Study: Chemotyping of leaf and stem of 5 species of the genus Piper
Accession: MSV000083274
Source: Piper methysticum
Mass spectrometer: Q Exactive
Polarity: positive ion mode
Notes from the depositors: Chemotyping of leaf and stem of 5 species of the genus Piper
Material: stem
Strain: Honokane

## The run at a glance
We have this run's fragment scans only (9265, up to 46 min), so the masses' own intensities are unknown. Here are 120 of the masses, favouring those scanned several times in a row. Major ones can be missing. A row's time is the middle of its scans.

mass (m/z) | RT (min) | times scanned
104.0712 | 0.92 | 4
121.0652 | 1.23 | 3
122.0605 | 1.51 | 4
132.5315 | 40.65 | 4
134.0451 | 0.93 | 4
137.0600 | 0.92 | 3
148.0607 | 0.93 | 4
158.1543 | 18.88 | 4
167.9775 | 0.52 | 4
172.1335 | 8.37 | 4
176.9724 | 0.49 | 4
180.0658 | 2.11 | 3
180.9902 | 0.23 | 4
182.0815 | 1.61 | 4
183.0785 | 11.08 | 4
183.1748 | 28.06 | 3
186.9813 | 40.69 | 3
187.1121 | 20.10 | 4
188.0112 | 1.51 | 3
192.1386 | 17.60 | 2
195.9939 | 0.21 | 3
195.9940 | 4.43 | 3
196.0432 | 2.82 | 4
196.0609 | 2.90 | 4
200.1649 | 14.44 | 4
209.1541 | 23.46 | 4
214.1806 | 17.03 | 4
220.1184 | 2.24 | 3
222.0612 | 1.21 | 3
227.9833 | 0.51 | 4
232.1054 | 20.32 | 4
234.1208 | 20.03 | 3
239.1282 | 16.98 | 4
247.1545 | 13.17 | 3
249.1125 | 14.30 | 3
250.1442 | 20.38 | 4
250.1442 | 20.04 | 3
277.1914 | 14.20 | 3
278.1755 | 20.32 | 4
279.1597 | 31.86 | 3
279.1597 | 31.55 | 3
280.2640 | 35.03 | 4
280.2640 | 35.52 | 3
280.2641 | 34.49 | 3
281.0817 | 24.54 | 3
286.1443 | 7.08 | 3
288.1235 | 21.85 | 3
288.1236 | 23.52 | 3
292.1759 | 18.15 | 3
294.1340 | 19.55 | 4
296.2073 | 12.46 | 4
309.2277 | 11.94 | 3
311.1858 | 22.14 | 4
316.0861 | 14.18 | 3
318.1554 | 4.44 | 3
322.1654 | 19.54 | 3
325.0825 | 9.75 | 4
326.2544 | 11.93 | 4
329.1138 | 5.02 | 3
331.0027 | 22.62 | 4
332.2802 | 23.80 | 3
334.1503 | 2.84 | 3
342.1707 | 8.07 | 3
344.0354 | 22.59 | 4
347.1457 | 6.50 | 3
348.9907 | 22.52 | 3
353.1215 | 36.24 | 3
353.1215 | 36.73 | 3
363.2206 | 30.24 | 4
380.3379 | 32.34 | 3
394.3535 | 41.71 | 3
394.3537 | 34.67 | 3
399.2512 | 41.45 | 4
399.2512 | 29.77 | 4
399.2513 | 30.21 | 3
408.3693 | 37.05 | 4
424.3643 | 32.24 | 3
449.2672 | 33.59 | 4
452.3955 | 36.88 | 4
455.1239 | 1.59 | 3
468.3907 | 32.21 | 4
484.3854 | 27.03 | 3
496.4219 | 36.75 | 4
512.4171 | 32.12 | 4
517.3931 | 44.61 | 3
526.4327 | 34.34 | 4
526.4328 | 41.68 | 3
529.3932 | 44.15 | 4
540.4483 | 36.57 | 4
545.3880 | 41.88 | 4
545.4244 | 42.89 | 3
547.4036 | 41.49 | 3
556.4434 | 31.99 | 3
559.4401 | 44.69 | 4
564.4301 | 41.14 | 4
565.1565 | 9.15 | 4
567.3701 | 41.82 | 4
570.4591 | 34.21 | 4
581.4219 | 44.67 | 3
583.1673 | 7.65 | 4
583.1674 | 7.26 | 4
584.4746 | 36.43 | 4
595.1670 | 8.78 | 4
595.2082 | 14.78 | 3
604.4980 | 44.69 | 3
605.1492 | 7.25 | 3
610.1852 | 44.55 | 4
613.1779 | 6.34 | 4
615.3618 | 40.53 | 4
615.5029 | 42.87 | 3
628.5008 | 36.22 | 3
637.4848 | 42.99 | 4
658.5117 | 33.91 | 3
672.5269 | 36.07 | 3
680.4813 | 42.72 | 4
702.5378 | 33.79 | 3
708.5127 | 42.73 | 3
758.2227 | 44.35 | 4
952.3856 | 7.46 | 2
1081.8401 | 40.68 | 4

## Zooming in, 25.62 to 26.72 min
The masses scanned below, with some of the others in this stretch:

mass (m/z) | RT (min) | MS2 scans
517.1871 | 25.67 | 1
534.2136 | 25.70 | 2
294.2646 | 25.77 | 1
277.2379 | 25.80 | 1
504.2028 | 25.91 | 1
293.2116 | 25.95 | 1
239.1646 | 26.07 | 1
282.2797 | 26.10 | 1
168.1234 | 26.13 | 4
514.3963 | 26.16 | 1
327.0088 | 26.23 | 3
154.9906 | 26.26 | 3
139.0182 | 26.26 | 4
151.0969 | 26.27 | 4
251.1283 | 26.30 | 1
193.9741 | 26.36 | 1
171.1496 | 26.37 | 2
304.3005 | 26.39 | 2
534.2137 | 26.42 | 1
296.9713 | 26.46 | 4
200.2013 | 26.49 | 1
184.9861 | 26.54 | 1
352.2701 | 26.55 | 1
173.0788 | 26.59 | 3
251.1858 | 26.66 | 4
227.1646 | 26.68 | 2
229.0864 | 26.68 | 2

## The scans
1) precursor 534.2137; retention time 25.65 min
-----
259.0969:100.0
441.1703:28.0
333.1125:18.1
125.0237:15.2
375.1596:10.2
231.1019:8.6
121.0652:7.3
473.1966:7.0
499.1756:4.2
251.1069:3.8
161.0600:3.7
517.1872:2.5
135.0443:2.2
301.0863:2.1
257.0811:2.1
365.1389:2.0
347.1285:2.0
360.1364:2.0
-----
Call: Assigned product ions: 441.1703 C28H25O5+, 333.1125 C21H17O4+, 259.0969 C15H15O4+. The ion is C30H32NO8+. Confidence 0.99.

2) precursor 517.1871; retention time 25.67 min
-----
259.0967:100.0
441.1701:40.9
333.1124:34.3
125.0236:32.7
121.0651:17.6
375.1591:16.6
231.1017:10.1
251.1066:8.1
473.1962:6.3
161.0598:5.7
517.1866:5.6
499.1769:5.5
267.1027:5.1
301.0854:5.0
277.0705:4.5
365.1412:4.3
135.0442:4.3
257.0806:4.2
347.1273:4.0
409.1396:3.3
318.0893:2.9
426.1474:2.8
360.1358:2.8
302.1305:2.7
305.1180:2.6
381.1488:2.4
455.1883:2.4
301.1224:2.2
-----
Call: Fragment formulas: 441.1701 C28H25O5+, 333.1124 C21H17O4+, 259.0967 C15H15O4+. The ion is C30H29O8+. Confidence 0.92.

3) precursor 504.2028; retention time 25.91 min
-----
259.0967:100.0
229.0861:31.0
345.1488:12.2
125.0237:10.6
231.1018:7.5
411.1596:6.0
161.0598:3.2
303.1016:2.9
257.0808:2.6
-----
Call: Fragments: 411.1596 C27H23O4+, 345.1488 C23H21O3+, 259.0967 C15H15O4+, 231.1018 C14H15O3+, 229.0861 C14H13O3+, 125.0237 C6H5O3+. Ion C29H30NO7+, likely [M+NH4]+ of C29H26O7; structure open. Confidence 0.99.
Possible structures for C29H26O7 [M+NH4]+ (probability):
COC1=CC(=O)OC2(C=Cc3ccc(OC)cc3)C1C(c1ccccc1)C2c1cc(OC)cc(=O)o1 (in silico) 11%
COc1ccc(C2C(c3cc(OC)cc(=O)o3)C(c3ccccc3)C2c2cc(OC)cc(=O)o2)cc1 (in silico) 7%
other 82%

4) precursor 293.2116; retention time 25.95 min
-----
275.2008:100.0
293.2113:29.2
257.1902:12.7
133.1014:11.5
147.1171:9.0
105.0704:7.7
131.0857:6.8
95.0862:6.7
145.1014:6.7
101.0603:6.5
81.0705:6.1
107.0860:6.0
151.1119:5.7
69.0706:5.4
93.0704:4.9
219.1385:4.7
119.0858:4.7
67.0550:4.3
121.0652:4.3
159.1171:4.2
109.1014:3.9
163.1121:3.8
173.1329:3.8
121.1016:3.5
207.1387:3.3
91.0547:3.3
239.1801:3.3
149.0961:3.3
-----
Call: Assigned ions: 275.2008 C18H27O2+, 257.1902 C18H25O+, 147.1171 C11H15+, 133.1014 C10H13+. The ion is C18H29O3+. Confidence 1.00.

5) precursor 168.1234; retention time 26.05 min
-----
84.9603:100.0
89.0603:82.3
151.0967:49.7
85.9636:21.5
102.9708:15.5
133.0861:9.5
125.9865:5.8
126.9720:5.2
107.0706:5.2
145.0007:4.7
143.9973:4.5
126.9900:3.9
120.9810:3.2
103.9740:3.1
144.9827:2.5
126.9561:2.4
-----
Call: Fragment formulas: 151.0967 C6H15O4+, 133.0861 C6H13O3+, 89.0603 C4H9O2+. Ion C6H18NO4+, likely [M+NH4]+ of C6H14O4; structure open. Much of the strong signal is not assigned to this ion.

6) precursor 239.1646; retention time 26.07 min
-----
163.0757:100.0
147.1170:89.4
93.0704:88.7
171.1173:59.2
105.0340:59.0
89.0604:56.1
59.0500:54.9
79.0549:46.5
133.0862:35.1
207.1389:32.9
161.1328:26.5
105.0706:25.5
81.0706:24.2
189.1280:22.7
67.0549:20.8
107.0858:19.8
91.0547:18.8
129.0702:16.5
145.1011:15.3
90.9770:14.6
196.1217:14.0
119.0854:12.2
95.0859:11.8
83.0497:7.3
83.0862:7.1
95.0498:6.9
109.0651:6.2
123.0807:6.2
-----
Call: Assigned product ions: 147.1170 C11H15+, 93.0704 C7H9+. Ion C14H23O3+, likely [M+H]+ of C14H22O3; structure open. Confidence 0.72.

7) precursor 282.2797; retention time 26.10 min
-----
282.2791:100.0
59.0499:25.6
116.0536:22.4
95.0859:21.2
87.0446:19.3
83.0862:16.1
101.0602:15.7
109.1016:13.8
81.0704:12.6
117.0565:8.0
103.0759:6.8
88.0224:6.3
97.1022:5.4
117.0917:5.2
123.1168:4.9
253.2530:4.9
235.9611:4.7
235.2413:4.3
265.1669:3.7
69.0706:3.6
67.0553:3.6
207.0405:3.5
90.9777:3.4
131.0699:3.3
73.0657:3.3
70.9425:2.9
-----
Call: Fragment formulas: 109.1016 C8H13+, 95.0859 C7H11+, 83.0862 C6H11+, 59.0499 C3H7O+. Tentative composition C18H36NO+. Confidence 0.76.

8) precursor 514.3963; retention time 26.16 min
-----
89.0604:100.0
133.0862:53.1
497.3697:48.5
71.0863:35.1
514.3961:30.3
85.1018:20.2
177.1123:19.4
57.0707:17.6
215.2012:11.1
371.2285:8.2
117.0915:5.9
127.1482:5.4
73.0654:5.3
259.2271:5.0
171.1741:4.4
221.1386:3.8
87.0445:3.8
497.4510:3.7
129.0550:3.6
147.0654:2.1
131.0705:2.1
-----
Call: Assigned ions: 497.3697 C25H53O9+, 177.1123 C8H17O4+, 133.0862 C6H13O3+, 89.0604 C4H9O2+, 85.1018 C6H13+, 71.0863 C5H11+. Ion C25H56NO9+, likely [M+NH4]+ of C25H52O9; structure open. Confidence 0.93.
Possible structures for C25H52O9 [M+NH4]+ (probability):
CCCCCCCCCOCCOCCOCCOCCOCCOCCOCCOCCO 46%
CC(C)CCCCCCOCCOCCOCCOCCOCCOCCOCCOCCO (in silico) 3%
other 51%

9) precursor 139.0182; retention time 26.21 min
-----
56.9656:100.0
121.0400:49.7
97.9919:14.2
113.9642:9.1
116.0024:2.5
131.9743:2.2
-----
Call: Reads as calcium adduct ion (CaC4H7N2O+). Confidence 0.92.

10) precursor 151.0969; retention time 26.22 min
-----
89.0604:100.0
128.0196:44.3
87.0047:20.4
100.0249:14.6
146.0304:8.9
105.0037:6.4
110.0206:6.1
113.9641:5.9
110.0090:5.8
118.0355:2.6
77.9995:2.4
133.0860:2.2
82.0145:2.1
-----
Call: Likely Triethylene glycol, OCCOCCOCCO (C6H14O4, [M+H]+). Confidence 0.79. Class: Organooxygen compounds.
Possible structures for C6H14O4 [M+H]+ (probability):
Triethylene glycol, OCCOCCOCCO 79%
other 21%

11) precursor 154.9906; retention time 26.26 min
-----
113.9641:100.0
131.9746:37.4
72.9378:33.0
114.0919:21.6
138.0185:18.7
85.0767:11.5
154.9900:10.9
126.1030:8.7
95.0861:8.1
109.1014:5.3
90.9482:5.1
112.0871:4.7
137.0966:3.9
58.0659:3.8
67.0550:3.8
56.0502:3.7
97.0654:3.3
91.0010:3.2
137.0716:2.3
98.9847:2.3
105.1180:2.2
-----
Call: Reads as iron adduct ion (FeC4H7N2O+). Confidence 0.96.

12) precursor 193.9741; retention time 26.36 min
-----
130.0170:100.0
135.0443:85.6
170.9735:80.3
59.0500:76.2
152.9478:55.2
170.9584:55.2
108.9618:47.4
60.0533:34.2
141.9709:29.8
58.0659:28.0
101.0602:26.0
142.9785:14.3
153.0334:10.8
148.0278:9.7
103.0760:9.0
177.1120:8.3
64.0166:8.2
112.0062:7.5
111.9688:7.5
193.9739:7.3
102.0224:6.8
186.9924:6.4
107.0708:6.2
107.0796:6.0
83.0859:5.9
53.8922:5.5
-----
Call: No annotation.

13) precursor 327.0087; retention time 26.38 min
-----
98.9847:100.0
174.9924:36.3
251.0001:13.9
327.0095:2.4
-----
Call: Tentative composition C9H19Cl3O4P+.

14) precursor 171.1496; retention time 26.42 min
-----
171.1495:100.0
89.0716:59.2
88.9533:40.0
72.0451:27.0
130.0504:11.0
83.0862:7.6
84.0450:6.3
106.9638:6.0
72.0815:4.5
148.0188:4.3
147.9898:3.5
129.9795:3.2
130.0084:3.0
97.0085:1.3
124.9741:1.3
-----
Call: Fragment formulas: 89.0716 C3H9N2O+, 72.0451 C3H6NO+. Tentatively 3-Cyclohexyl-1,1-dimethylurea, CN(C)C(=O)NC1CCCCC1 (C9H18N2O, [M+H]+). Confidence 0.52.
Possible structures for C9H18N2O [M+H]+ (probability):
3-Cyclohexyl-1,1-dimethylurea, CN(C)C(=O)NC1CCCCC1 52%
other 48%

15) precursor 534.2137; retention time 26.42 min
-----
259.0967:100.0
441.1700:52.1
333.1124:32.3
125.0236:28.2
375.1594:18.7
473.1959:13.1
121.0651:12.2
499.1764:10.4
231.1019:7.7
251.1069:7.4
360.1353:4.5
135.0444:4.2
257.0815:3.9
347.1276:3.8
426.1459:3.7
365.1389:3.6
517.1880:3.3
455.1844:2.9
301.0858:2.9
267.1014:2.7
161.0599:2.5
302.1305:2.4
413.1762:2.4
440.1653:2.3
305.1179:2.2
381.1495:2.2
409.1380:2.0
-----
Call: Assigned product ions: 473.1959 C29H29O6+, 441.1700 C28H25O5+, 375.1594 C24H23O4+, 333.1124 C21H17O4+, 259.0967 C15H15O4+, 125.0236 C6H5O3+. The ion is C30H32NO8+. Confidence 0.99.

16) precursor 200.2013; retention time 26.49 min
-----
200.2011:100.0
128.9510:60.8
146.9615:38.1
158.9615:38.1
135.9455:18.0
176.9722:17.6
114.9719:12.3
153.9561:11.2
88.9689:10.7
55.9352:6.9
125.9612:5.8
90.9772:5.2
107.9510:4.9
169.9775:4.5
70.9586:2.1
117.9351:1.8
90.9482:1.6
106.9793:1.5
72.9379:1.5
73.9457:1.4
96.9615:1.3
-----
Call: Tentative composition C12H26NO+. Much of the strong signal is not assigned to this ion.

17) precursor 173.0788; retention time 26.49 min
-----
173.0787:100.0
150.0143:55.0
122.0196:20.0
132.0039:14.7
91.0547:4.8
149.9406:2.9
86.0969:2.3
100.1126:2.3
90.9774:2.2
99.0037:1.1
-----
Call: The ion is C6H14NaO4+. This ion alone may not settle the call.

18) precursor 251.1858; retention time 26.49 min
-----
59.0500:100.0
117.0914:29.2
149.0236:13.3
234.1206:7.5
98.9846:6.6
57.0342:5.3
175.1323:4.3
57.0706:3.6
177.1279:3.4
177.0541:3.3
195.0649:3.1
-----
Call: Fragment formulas: 175.1323 C9H19O3+, 117.0914 C6H13O2+, 59.0500 C3H7O+, 57.0342 C3H5O+. [M+H]+ of C12H26O5; a weak lead is Tetrapropylene glycol, CC(O)COC(C)COC(C)COC(C)CO or something close to it. Confidence 0.52. Class: Organooxygen compounds.
Possible structures for C12H26O5 [M+H]+ (probability):
Tetrapropylene glycol, CC(O)COC(C)COC(C)COC(C)CO 47%
CC(O)COCC(C)OC(C)COCC(C)O 7%
1-[2-[2-(2-hydroxypropoxy)propoxy]propoxy]propan-2-ol, CC(O)COCC(C)OCC(C)OCC(C)O 6%
3-[3-[3-(3-hydroxypropoxy)propoxy]propoxy]propan-1-ol, OCCCOCCCOCCCOCCCO 4%
other 36%

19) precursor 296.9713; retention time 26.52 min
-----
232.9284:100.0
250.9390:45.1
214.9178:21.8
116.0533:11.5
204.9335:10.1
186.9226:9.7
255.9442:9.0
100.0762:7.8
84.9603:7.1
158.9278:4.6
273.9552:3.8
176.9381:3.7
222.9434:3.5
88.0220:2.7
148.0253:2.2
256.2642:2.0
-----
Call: Reads as inorganic or metal-containing ion. Confidence 0.80.

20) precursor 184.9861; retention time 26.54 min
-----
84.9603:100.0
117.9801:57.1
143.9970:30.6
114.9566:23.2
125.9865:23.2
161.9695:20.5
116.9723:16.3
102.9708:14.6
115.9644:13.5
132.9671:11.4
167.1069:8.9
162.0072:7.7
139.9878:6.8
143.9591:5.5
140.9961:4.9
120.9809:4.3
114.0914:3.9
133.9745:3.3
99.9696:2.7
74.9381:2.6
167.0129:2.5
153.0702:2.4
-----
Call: Reads as inorganic or metal-containing ion. Confidence 0.80.

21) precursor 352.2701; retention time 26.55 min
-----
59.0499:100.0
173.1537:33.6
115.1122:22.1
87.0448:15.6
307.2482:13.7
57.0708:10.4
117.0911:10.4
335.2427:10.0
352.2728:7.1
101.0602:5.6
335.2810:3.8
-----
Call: Assigned product ions: 173.1537 C10H21O2+, 115.1122 C7H15O+, 87.0448 C4H7O2+, 59.0499 C3H7O+. Ion C17H38NO6+, likely [M+NH4]+ of C17H34O6; structure open. Confidence 0.84.

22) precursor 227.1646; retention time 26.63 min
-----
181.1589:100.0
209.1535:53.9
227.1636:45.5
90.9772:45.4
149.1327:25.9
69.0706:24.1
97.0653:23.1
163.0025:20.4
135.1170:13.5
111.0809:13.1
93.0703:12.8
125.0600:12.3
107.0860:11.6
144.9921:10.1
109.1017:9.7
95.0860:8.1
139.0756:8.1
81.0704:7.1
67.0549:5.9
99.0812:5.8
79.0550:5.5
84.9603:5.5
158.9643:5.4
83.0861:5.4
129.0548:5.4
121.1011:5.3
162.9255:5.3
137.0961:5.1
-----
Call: Fragments: 209.1535 C13H21O2+, 181.1589 C12H21O+. Ion C13H23O3+, likely [M+H]+ of C13H22O3; structure open. Confidence 0.70.

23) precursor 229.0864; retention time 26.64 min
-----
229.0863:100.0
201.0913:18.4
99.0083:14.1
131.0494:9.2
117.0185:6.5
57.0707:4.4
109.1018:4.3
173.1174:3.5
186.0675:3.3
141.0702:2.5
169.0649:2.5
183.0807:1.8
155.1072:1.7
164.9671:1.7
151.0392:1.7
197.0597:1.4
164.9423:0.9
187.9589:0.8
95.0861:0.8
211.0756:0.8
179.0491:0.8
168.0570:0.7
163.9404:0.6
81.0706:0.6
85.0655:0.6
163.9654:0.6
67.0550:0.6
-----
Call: Fragments: 201.0913 C13H13O2+, 183.0807 C13H11O+, 169.0649 C12H9O+, 141.0702 C11H9+, 131.0494 C9H7O+, 99.0083 C4H3O3+. The ion is C14H13O3+. Confidence 1.00. Class: Kavalactones.

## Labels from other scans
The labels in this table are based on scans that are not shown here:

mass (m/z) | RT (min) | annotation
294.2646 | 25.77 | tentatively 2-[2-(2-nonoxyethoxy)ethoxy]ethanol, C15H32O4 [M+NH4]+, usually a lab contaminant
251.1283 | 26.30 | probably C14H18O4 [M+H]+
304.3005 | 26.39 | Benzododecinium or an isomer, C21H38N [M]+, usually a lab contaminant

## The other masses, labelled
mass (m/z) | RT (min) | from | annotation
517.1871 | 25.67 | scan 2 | C30H29O8+
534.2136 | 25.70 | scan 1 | C30H32NO8+
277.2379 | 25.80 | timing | probably [M+H]+ of the molecule that gives 294.2646 (tentatively 2-[2-(2-nonoxyethoxy)ethoxy]ethanol), usually a lab contaminant
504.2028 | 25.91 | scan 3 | probably C29H26O7 [M+NH4]+
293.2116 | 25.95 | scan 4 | C18H29O3+
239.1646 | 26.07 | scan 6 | probably C14H22O3 [M+H]+
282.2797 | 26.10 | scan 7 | tentatively C18H36NO+
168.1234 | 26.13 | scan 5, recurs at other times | probably C6H14O4 [M+NH4]+ (the spectrum may be mixed) (perhaps background, or a peak's tail)
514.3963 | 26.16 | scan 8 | probably C25H52O9 [M+NH4]+
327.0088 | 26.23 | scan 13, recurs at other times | tentatively C9H19Cl3O4P+ (perhaps background, or a peak's tail)
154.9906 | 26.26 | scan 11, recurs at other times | probably an iron adduct ion (perhaps background, or a peak's tail)
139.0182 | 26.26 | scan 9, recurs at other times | probably a calcium adduct ion (perhaps background, or a peak's tail)
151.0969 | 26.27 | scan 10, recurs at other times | likely Triethylene glycol, C6H14O4 [M+H]+, usually a lab contaminant (perhaps background, or a peak's tail)
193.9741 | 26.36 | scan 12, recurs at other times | not assigned (perhaps background, or a peak's tail)
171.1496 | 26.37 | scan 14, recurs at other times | tentatively 3-Cyclohexyl-1,1-dimethylurea, C9H18N2O [M+H]+ (perhaps background, or a peak's tail)
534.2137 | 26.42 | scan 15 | C30H32NO8+
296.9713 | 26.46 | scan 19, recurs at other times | probably an inorganic or metal-containing ion (perhaps background, or a peak's tail)
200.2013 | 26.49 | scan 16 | tentatively C12H26NO+ (the spectrum may be mixed)
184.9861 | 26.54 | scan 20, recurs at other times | probably an inorganic or metal-containing ion (perhaps background, or a peak's tail)
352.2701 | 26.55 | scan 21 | probably C17H34O6 [M+NH4]+
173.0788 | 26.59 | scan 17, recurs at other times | probably C6H14NaO4+ (perhaps background, or a peak's tail)
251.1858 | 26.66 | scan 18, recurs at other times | tentatively Tetrapropylene glycol or an isomer, C12H26O5 [M+H]+, usually a lab contaminant (perhaps background, or a peak's tail)
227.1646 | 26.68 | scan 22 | probably C13H22O3 [M+H]+
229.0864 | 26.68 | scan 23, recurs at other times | C14H13O3+ (perhaps background, or a peak's tail)

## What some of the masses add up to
- At 25.77 min, 2 masses probably come from one molecule, tentatively 2-[2-(2-nonoxyethoxy)ethoxy]ethanol (C15H32O4), usually a lab contaminant: 294.2646 [M+NH4]+ and 277.2379 [M+H]+.